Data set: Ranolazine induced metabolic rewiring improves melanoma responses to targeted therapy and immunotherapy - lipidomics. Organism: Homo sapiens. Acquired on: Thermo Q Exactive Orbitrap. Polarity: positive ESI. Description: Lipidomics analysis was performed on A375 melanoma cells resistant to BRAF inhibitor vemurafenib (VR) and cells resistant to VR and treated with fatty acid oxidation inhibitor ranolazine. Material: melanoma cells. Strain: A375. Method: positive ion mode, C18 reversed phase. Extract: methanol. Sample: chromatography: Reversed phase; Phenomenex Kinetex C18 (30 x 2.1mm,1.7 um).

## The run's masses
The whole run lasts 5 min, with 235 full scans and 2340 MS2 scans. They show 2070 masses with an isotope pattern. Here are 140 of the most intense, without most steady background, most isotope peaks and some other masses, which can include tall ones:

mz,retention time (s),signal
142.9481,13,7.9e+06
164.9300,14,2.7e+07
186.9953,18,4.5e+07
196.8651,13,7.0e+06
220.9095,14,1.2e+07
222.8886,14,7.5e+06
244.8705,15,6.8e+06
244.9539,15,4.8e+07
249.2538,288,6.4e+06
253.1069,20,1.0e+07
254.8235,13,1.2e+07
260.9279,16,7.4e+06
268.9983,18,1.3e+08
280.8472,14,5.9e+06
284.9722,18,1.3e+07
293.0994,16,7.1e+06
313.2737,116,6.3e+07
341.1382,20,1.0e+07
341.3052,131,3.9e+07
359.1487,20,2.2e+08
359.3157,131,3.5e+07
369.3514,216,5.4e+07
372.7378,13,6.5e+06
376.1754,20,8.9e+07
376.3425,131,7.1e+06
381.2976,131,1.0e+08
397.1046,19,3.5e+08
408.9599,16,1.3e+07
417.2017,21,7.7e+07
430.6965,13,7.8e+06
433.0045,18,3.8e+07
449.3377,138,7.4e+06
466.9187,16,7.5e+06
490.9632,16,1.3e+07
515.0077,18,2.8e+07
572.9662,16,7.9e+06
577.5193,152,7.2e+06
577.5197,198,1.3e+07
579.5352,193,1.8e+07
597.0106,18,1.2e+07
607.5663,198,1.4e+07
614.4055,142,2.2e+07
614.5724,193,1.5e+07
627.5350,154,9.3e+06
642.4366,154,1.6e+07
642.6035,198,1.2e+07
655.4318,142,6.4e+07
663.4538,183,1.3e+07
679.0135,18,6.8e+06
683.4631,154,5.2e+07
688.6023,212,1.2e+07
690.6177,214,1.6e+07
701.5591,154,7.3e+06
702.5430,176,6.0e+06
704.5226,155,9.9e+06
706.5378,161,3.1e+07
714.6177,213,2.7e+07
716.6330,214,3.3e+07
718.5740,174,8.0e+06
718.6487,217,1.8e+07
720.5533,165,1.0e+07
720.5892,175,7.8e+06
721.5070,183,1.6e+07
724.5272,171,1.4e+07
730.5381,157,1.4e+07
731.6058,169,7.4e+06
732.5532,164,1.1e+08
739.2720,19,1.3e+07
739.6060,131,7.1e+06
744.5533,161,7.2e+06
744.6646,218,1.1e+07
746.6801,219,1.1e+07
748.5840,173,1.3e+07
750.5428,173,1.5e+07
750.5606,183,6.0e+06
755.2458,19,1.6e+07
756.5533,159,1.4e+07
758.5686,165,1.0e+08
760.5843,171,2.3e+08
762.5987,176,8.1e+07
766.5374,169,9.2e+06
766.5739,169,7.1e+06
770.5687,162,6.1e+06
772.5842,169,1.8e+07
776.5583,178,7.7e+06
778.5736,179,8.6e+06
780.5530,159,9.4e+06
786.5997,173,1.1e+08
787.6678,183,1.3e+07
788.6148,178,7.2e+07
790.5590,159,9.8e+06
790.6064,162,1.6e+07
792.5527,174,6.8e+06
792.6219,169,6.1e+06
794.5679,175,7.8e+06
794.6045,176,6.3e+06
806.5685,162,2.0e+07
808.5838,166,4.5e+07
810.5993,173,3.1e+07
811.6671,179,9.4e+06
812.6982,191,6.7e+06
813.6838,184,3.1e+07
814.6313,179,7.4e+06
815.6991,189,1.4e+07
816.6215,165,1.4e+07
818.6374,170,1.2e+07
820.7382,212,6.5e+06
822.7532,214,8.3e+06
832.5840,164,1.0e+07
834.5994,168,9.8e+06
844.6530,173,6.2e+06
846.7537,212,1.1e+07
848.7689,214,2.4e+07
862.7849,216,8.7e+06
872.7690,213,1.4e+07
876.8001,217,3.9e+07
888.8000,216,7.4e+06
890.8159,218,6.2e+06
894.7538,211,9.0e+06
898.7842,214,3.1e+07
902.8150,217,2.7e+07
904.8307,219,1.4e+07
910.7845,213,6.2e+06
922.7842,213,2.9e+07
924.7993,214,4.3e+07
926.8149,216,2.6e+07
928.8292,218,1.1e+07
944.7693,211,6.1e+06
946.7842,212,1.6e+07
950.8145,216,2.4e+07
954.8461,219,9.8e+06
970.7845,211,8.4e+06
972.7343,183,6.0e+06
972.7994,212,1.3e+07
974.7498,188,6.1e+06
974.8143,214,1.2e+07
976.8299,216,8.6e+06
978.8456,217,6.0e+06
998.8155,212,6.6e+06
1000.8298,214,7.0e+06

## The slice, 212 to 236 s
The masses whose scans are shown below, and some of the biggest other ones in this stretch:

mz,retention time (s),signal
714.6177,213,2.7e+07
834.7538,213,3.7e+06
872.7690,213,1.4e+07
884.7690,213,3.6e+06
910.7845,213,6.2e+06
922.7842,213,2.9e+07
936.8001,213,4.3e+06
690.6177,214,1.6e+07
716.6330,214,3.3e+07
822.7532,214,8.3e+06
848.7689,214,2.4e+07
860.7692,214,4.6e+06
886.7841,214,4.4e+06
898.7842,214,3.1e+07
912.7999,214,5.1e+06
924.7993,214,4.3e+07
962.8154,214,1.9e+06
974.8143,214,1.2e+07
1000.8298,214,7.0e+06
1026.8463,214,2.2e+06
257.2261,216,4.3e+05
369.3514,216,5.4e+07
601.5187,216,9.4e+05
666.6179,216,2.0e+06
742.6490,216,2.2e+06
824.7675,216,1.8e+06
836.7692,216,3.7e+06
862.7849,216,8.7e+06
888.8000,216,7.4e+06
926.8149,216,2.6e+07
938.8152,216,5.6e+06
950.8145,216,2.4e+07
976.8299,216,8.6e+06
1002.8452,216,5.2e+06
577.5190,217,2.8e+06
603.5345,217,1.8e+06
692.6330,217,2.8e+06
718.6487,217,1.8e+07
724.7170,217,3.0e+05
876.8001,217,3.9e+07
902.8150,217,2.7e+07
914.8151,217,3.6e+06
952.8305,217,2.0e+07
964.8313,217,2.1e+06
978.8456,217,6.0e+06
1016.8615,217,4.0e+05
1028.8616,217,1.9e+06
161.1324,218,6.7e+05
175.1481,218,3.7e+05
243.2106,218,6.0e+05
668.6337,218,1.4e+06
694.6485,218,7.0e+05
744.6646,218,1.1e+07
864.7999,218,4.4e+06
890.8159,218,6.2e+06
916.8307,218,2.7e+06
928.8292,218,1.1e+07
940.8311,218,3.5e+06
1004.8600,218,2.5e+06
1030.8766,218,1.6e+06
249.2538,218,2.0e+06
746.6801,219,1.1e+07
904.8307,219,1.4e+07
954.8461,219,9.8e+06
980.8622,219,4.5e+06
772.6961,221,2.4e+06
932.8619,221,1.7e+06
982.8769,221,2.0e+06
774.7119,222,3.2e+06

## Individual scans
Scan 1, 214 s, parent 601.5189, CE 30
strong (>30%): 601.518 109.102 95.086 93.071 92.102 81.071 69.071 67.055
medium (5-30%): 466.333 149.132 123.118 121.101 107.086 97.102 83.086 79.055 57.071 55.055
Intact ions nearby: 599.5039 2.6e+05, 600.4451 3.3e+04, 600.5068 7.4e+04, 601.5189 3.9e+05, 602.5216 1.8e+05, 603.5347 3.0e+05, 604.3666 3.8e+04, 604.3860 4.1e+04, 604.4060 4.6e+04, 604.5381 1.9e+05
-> The ion is C39H69O4+. Class: Glycerolipids.
Annotated peaks: 601.518 precursor; 123.118 C9H15+; 121.101 C9H13+; 109.102 C8H13+; 107.086 C8H11+; 97.102 C7H13+; 95.086 C7H11+; 93.071 C7H9+; 83.086 C6H11+; 81.071 C6H9+; 79.055 C6H7+; 69.071 C5H9+; 67.055 C5H7+; 57.071 C4H9+; 55.055 C4H7+

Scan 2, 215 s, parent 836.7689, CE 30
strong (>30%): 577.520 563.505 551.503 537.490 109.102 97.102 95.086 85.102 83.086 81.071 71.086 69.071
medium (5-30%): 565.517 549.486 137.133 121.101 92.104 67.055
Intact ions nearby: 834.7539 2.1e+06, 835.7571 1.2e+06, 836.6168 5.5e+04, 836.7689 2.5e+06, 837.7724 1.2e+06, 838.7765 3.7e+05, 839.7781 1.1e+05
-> Level 3: TG 49:1 | C52H98O6 | [M+NH4]+. Sum composition; the individual chains are not resolved.
Annotated peaks: 577.520 C37H69O4+; 563.505 C36H67O4+; 537.490 C34H65O4+; 137.133 C10H17+; 121.101 C9H13+; 109.102 C8H13+; 97.102 C7H13+; 95.086 C7H11+; 85.102 C6H13+; 83.086 C6H11+; 81.071 C6H9+; 71.086 C5H11+; 69.071 C5H9+; 67.055 C5H7+

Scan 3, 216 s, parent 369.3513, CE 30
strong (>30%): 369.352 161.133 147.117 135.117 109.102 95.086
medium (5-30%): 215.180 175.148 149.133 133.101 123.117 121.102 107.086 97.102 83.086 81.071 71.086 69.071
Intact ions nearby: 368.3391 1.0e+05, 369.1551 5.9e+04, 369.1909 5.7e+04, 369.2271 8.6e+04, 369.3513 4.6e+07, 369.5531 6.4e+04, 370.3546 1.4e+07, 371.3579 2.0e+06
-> The ion is C27H45+. May be an in-source fragment.
Annotated peaks: 369.352 precursor; 215.180 C16H23+; 175.148 C13H19+; 161.133 C12H17+; 149.133 C11H17+; 147.117 C11H15+; 135.117 C10H15+; 133.101 C10H13+; 123.117 C9H15+; 121.102 C9H13+; 109.102 C8H13+; 107.086 C8H11+; 97.102 C7H13+; 95.086 C7H11+; 83.086 C6H11+; 81.071 C6H9+; 71.086 C5H11+; 69.071 C5H9+

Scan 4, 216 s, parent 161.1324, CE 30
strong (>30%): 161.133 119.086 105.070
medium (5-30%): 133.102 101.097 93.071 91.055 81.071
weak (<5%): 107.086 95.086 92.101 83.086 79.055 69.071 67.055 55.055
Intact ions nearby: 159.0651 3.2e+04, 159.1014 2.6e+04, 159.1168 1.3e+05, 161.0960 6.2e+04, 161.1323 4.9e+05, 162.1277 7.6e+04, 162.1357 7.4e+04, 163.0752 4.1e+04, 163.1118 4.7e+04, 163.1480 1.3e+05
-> Comes out with scan 3, whose fragments include this mass, so it may be a piece formed before the scan. Going by this scan only: The ion is C12H17+.
Annotated peaks: 161.133 precursor; 133.102 C10H13+ (loss of C2H4); 119.086 C9H11+ (loss of C3H6); 107.086 C8H11+ (loss of C4H6); 105.070 C8H9+ (loss of C4H8); 95.086 C7H11+ (loss of C5H6); 93.071 C7H9+ (loss of C5H8); 91.055 C7H7+ (loss of C5H10); 83.086 C6H11+ (loss of C6H6); 81.071 C6H9+ (loss of C6H8); 79.055 C6H7+ (loss of C6H10); 69.071 C5H9+ (loss of C7H8); 67.055 C5H7+ (loss of C7H10)

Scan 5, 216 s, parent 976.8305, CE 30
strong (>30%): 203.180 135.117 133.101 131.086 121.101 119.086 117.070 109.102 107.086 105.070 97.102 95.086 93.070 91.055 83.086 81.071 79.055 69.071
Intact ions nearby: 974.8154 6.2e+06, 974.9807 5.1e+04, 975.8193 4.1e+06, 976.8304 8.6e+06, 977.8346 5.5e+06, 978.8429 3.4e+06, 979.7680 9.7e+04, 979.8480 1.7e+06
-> Likely formula C63H106O6 ([M+NH4]+, ion C63H110NO6+).
Annotated peaks: 203.180 C15H23+; 135.117 C10H15+; 133.101 C10H13+; 131.086 C10H11+; 121.101 C9H13+; 119.086 C9H11+; 117.070 C9H9+; 109.102 C8H13+; 107.086 C8H11+; 105.070 C8H9+; 97.102 C7H13+; 95.086 C7H11+; 93.070 C7H9+; 91.055 C7H7+; 83.086 C6H11+; 81.071 C6H9+; 79.055 C6H7+; 69.071 C5H9+

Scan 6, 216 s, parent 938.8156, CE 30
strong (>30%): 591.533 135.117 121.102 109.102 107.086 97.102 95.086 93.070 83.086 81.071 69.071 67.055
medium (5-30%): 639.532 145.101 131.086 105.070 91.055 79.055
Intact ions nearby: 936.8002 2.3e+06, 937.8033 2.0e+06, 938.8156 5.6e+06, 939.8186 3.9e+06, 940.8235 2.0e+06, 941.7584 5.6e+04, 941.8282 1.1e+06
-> The ion is C60H108NO6+.
Annotated peaks: 145.101 C11H13+; 135.117 C10H15+; 131.086 C10H11+; 121.102 C9H13+; 109.102 C8H13+; 107.086 C8H11+; 105.070 C8H9+; 97.102 C7H13+; 95.086 C7H11+; 93.070 C7H9+; 91.055 C7H7+; 83.086 C6H11+; 81.071 C6H9+; 79.055 C6H7+; 69.071 C5H9+; 67.055 C5H7+

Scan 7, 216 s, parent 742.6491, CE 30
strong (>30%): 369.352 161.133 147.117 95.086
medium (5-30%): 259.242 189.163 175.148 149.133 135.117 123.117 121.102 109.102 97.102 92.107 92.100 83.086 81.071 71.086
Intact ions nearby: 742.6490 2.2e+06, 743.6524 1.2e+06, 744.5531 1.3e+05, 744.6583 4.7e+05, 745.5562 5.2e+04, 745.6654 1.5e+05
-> Lipid: CE 24:6 (C51H80O2, [M+NH4]+).
Annotated peaks: 369.352 C27H45+; 175.148 C13H19+; 161.133 C12H17+; 149.133 C11H17+; 147.117 C11H15+; 135.117 C10H15+; 123.117 C9H15+; 121.102 C9H13+; 109.102 C8H13+; 97.102 C7H13+; 95.086 C7H11+; 83.086 C6H11+; 81.071 C6H9+; 71.086 C5H11+

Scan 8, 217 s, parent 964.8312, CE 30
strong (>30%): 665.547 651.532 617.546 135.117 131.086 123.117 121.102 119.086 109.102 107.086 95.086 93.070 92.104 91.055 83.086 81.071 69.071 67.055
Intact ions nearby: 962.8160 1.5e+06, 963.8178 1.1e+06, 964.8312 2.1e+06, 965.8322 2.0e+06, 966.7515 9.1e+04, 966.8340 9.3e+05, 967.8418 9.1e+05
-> Best ion formula, uncertain: C62H110NO6+.
Annotated peaks: 135.117 C10H15+; 131.086 C10H11+; 123.117 C9H15+; 121.102 C9H13+; 119.086 C9H11+; 109.102 C8H13+; 107.086 C8H11+; 95.086 C7H11+; 93.070 C7H9+; 91.055 C7H7+; 83.086 C6H11+; 81.071 C6H9+; 69.071 C5H9+; 67.055 C5H7+

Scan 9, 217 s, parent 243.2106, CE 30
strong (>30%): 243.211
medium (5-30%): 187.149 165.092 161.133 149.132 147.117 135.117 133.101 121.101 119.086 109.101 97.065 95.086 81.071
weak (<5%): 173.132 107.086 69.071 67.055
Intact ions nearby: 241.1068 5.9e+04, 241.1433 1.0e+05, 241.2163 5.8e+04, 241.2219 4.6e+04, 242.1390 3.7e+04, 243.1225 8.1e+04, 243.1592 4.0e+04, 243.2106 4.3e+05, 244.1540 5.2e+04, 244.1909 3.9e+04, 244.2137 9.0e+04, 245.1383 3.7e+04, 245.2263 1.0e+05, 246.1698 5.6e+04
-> The ion is C18H27+.
Annotated peaks: 243.211 precursor; 187.149 C14H19+ (loss of C4H8); 161.133 C12H17+ (loss of C6H10); 149.132 C11H17+ (loss of C7H10); 147.117 C11H15+ (loss of C7H12); 135.117 C10H15+; 133.101 C10H13+; 121.101 C9H13+; 119.086 C9H11+; 109.101 C8H13+; 107.086 C8H11+; 95.086 C7H11+; 81.071 C6H9+; 69.071 C5H9+; 67.055 C5H7+

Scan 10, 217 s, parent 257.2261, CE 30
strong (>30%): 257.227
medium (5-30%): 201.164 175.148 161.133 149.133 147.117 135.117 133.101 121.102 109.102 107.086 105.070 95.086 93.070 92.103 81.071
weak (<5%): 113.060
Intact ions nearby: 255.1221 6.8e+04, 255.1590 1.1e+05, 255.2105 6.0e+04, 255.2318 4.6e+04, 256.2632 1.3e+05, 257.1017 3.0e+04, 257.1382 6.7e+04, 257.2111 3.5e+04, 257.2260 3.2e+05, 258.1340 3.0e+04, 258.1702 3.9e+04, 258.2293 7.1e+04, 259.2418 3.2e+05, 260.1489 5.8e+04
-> The ion is C19H29+.
Structure candidates, most likely first: Androstane-3,17-diol, CC12CCC3C(CCC4CC(O)CCC43C)C1CCC2O as [M+H-2H2O]+ 0.16; CC12CCCC1C1CC=C3CC(O)CCC3(C)C1CC2 as [M+H-H2O]+ 0.09; CC12CCCC=C1CCC1C2CCC2(C)C(O)CCC12 as [M+H-H2O]+ 0.09; none of these 0.66
Annotated peaks: 257.227 precursor; 175.148 C13H19+ (loss of C6H10); 161.133 C12H17+ (loss of C7H12); 149.133 C11H17+; 135.117 C10H15+; 133.101 C10H13+; 121.102 C9H13+; 109.102 C8H13+; 107.086 C8H11+; 105.070 C8H9+; 95.086 C7H11+; 93.070 C7H9+; 81.071 C6H9+

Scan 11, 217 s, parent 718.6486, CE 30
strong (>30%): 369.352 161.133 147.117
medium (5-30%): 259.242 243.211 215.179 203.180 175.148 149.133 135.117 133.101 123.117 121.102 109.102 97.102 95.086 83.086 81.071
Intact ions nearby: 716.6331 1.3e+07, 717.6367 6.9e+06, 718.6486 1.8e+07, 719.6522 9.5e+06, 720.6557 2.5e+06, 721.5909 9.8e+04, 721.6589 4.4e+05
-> Level 3: CE 22:4 | C49H80O2 | [M+NH4]+.
Annotated peaks: 369.352 C27H45+; 259.242 C19H31+; 243.211 C18H27+; 203.180 C15H23+; 175.148 C13H19+; 161.133 C12H17+; 149.133 C11H17+; 147.117 C11H15+; 135.117 C10H15+; 133.101 C10H13+; 123.117 C9H15+; 121.102 C9H13+; 109.102 C8H13+; 97.102 C7H13+; 95.086 C7H11+; 83.086 C6H11+; 81.071 C6H9+

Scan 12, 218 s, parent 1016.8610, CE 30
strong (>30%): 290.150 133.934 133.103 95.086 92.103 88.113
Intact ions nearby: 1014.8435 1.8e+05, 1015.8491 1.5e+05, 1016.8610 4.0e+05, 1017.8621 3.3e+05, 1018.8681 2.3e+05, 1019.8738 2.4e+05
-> Best ion formula, uncertain: C64H115NNaO6+. This ion alone may not settle the call.
Annotated peaks: 290.150 C15H23NaO4+•; 133.103 C10H13+; 95.086 C7H11+; 88.113 C5H14N+

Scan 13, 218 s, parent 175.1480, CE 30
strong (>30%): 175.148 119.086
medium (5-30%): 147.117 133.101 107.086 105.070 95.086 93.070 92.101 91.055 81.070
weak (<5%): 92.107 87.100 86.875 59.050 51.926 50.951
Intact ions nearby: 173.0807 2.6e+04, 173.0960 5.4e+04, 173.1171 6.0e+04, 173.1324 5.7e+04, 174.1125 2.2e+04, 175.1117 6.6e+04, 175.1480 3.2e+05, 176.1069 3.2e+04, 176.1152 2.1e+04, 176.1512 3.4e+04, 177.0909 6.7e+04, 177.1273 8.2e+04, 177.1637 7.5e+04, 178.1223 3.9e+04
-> Elutes with scan 3, whose fragments include this mass, so it may be a piece broken off in the ion source. Without that clue: The ion is C13H19+.
Annotated peaks: 175.148 precursor; 147.117 C11H15+ (loss of C2H4); 133.101 C10H13+ (loss of C3H6); 119.086 C9H11+ (loss of C4H8); 107.086 C8H11+ (loss of C5H8); 105.070 C8H9+ (loss of C5H10); 95.086 C7H11+ (loss of C6H8); 93.070 C7H9+ (loss of C6H10); 91.055 C7H7+ (loss of C6H12); 81.070 C6H9+ (loss of C7H10)

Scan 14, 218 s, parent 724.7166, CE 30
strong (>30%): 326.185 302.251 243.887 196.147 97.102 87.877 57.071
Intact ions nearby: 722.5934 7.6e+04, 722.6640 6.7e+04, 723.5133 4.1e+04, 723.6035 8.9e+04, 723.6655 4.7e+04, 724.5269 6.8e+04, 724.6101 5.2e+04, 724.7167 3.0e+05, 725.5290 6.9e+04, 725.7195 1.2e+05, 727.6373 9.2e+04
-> Likely formula C46H90O4 ([M+NH4]+, ion C46H94NO4+).

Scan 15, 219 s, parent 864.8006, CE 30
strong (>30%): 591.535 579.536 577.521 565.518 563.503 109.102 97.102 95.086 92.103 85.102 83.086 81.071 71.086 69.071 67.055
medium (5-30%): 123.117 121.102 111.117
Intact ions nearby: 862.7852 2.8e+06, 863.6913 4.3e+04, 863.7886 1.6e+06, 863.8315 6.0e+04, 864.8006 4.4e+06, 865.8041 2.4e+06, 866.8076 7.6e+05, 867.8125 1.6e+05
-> triacylglycerol; TG 51:1; C54H102O6; [M+NH4]+.
Annotated peaks: 579.536 C37H71O4+; 577.521 C37H69O4+; 123.117 C9H15+; 121.102 C9H13+; 111.117 C8H15+; 109.102 C8H13+; 97.102 C7H13+; 95.086 C7H11+; 85.102 C6H13+; 83.086 C6H11+; 81.071 C6H9+; 71.086 C5H11+; 69.071 C5H9+; 67.055 C5H7+

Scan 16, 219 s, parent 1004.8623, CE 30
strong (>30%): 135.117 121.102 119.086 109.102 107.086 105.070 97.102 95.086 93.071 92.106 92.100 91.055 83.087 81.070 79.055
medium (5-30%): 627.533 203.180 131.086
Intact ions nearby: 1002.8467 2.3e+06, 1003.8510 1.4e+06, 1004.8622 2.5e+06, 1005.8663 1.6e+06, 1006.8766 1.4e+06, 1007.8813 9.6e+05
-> Likely formula C65H110O6 ([M+NH4]+, ion C65H114NO6+).
Annotated peaks: 203.180 C15H23+; 135.117 C10H15+; 131.086 C10H11+; 121.102 C9H13+; 119.086 C9H11+; 109.102 C8H13+; 107.086 C8H11+; 105.070 C8H9+; 97.102 C7H13+; 95.086 C7H11+; 93.071 C7H9+; 91.055 C7H7+; 83.087 C6H11+; 81.070 C6H9+; 79.055 C6H7+

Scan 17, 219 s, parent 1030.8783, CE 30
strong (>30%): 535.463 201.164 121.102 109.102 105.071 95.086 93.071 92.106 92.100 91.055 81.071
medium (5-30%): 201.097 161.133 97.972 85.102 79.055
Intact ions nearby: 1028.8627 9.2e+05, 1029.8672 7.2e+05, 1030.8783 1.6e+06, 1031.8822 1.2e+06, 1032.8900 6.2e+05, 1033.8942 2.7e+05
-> Likely formula C67H112O6 ([M+NH4]+, ion C67H116NO6+).
Annotated peaks: 201.164 C15H21+; 161.133 C12H17+; 121.102 C9H13+; 109.102 C8H13+; 105.071 C8H9+; 95.086 C7H11+; 93.071 C7H9+; 91.055 C7H7+; 85.102 C6H13+; 81.071 C6H9+; 79.055 C6H7+

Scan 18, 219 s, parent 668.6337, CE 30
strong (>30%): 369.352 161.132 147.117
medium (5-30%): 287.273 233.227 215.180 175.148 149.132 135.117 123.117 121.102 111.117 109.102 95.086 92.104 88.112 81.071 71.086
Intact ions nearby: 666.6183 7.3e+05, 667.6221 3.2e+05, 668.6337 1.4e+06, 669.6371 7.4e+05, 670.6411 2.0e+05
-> The ion is C45H82NO2+. Class: Steroids and steroid derivatives.
Annotated peaks: 369.352 C27H45+; 233.227 C17H29+; 215.180 C16H23+; 175.148 C13H19+; 149.132 C11H17+; 147.117 C11H15+; 135.117 C10H15+; 123.117 C9H15+; 121.102 C9H13+; 111.117 C8H15+; 109.102 C8H13+; 95.086 C7H11+; 81.071 C6H9+; 71.086 C5H11+

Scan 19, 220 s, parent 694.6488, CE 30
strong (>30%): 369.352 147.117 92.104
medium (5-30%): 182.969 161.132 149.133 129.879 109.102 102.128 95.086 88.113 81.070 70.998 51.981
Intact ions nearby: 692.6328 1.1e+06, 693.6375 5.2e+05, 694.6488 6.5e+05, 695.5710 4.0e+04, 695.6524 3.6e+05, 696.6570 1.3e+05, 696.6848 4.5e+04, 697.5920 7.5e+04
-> The ion is C47H84NO2+.
Annotated peaks: 369.352 C27H45+; 149.133 C11H17+; 147.117 C11H15+; 109.102 C8H13+; 95.086 C7H11+; 81.070 C6H9+

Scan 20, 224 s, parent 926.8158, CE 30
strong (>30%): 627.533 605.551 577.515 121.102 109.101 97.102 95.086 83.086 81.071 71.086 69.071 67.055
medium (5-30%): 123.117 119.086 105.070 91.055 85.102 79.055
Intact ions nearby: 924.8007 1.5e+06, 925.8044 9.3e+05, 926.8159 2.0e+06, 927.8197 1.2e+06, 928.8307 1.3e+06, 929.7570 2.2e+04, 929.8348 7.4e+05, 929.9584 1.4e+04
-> The ion is C57H109NNaO6+. This ion alone may not settle the call.
Annotated peaks: 627.533 C39H72NaO4+; 123.117 C9H15+; 121.102 C9H13+; 119.086 C9H11+; 109.101 C8H13+; 105.070 C8H9+; 97.102 C7H13+; 95.086 C7H11+; 91.055 C7H7+; 85.102 C6H13+; 83.086 C6H11+; 81.071 C6H9+; 79.055 C6H7+; 71.086 C5H11+; 69.071 C5H9+; 67.055 C5H7+

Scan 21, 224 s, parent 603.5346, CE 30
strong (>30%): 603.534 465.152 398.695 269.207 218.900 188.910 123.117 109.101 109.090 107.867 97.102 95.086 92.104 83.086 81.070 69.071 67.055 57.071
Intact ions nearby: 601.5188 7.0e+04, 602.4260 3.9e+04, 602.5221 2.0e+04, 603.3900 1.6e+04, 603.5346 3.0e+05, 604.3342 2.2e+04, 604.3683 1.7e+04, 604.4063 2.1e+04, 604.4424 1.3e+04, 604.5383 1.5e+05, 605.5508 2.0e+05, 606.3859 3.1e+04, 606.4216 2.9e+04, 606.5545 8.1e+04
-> Best ion formula, uncertain: C39H71O4+.
Annotated peaks: 603.534 precursor; 123.117 C9H15+; 109.101 C8H13+; 97.102 C7H13+; 95.086 C7H11+; 83.086 C6H11+; 81.070 C6H9+; 69.071 C5H9+; 67.055 C5H7+; 57.071 C4H9+

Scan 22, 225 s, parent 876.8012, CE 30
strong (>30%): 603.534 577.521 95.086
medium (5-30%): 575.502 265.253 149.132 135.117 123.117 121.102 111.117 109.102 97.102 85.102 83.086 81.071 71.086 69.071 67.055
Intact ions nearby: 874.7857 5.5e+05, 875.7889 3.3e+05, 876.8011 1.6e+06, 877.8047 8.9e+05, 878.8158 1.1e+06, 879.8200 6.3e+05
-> Lipid: TG 52:2 (C55H102O6, [M+NH4]+).
Annotated peaks: 577.521 C37H69O4+; 265.253 C18H33O+; 149.132 C11H17+; 135.117 C10H15+; 123.117 C9H15+; 121.102 C9H13+; 111.117 C8H15+; 109.102 C8H13+; 97.102 C7H13+; 95.086 C7H11+; 85.102 C6H13+; 83.086 C6H11+; 81.071 C6H9+; 71.086 C5H11+; 69.071 C5H9+; 67.055 C5H7+

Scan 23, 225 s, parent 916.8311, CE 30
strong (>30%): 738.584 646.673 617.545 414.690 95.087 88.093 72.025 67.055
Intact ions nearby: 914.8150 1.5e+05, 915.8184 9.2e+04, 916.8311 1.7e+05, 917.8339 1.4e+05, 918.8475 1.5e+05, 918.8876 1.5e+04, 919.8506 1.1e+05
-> Best ion formula, uncertain: C58H110NO6+.

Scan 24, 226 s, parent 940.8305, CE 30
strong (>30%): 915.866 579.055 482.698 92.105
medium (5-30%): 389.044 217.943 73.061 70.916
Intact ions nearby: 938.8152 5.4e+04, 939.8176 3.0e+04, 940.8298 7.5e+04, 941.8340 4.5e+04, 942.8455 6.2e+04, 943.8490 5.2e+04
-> Best ion formula, uncertain: C58H111NNaO6+. This ion alone may not settle the call. Some main peaks are unassigned, so the spectrum may be mixed.

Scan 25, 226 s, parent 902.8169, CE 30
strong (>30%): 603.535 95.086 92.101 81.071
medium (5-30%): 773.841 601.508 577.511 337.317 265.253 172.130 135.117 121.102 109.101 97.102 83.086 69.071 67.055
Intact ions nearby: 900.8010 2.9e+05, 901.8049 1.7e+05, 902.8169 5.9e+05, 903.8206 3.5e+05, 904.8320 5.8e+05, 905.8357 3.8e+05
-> The ion is C57H108NO6+.
Annotated peaks: 603.535 C39H71O4+; 601.508 C38H67NO4+•; 577.511 C36H67NO4+•; 265.253 C18H33O+; 135.117 C10H15+; 121.102 C9H13+; 109.101 C8H13+; 97.102 C7H13+; 95.086 C7H11+; 83.086 C6H11+; 81.071 C6H9+; 69.071 C5H9+; 67.055 C5H7+

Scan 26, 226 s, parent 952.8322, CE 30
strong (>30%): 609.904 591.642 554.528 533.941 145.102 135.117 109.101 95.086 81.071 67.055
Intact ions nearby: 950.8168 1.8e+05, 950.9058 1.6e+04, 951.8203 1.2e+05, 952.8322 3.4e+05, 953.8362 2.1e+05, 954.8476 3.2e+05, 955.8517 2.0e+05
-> Best ion formula, uncertain: C61H110NO6+.
Annotated peaks: 145.102 C11H13+; 135.117 C10H15+; 109.101 C8H13+; 95.086 C7H11+; 81.071 C6H9+; 67.055 C5H7+

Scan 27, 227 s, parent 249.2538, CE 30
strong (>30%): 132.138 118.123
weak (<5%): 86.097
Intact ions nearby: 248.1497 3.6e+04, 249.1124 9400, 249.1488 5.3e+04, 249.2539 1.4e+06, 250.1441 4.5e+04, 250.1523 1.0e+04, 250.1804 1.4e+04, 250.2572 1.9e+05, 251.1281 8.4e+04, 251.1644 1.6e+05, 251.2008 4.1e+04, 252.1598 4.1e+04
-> By mass alone: 132.138 C7H18NO+, 118.123 C6H16NO+. No formula scored well. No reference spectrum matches.

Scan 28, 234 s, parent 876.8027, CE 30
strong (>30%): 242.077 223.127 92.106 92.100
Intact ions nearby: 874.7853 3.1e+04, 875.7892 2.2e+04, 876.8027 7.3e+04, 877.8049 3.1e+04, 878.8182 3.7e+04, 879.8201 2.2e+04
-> Best ion formula, uncertain: C55H106NO6+. Some main peaks are unassigned, so the spectrum may be mixed.

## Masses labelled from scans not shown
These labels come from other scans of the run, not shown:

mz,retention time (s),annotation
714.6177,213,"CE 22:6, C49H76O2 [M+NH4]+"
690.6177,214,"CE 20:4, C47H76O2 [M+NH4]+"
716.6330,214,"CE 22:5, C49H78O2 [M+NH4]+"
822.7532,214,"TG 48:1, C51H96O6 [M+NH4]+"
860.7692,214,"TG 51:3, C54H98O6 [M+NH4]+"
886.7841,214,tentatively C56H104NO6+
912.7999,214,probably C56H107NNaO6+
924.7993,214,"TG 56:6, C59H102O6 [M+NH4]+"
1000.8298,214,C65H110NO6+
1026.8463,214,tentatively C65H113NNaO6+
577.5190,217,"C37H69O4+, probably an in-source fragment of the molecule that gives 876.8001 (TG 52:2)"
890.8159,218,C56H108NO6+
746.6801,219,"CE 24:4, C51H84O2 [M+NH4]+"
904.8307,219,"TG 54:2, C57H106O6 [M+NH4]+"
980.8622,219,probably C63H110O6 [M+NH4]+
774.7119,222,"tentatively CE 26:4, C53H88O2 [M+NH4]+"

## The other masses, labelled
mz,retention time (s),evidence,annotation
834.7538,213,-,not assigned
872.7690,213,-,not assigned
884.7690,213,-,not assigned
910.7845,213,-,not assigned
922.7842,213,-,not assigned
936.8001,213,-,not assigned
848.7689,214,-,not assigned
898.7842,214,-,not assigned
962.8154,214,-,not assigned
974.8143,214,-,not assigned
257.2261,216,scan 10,C19H29+
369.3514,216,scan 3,C27H45+
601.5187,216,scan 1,C39H69O4+
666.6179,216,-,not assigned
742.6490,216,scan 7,"CE 24:6, C51H80O2 [M+NH4]+"
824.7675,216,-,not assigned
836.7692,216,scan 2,"TG 49:1, C52H98O6 [M+NH4]+"
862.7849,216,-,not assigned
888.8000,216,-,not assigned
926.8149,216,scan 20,probably C57H109NNaO6+
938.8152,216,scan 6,C60H108NO6+
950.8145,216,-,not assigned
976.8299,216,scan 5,probably C63H106O6 [M+NH4]+
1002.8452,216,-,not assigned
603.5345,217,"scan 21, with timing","C39H71O4+, probably an in-source fragment of the molecule that gives 902.8150 (C57H108NO6+)"
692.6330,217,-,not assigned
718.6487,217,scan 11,"CE 22:4, C49H80O2 [M+NH4]+"
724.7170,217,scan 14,probably C46H90O4 [M+NH4]+
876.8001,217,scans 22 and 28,"TG 52:2, C55H102O6 [M+NH4]+"
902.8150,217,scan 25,C57H108NO6+
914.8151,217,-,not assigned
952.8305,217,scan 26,tentatively C61H110NO6+
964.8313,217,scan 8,tentatively C62H110NO6+
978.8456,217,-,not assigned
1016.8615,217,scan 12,tentatively C64H115NNaO6+
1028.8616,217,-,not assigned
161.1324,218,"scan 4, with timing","C12H17+, probably an in-source fragment of the molecule that gives 1030.8766 (C67H112O6)"
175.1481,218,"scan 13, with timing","C13H19+, probably an in-source fragment of the molecule that gives 369.3514 (C27H45+)"
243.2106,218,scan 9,C18H27+
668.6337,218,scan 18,C45H82NO2+
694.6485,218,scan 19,C47H84NO2+
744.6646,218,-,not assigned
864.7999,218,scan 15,"TG 51:1, C54H102O6 [M+NH4]+"
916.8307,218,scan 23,tentatively C58H110NO6+
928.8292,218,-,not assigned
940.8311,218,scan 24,tentatively C58H111NNaO6+ (the spectrum may be mixed)
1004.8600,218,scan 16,probably C65H110O6 [M+NH4]+
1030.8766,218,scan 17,probably C67H112O6 [M+NH4]+
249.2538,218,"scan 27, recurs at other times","not assigned (perhaps background, or a peak's tail)"
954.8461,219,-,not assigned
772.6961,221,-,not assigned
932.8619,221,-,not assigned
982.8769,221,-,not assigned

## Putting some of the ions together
- At 217 s, 2 masses probably come from one molecule, TG 52:2 (C55H102O6): 876.8001 [M+NH4]+ and 577.5190 fragment.
- At 218 s, 2 masses probably come from one molecule, C67H112O6: 1030.8766 [M+NH4]+ and 161.1324 fragment.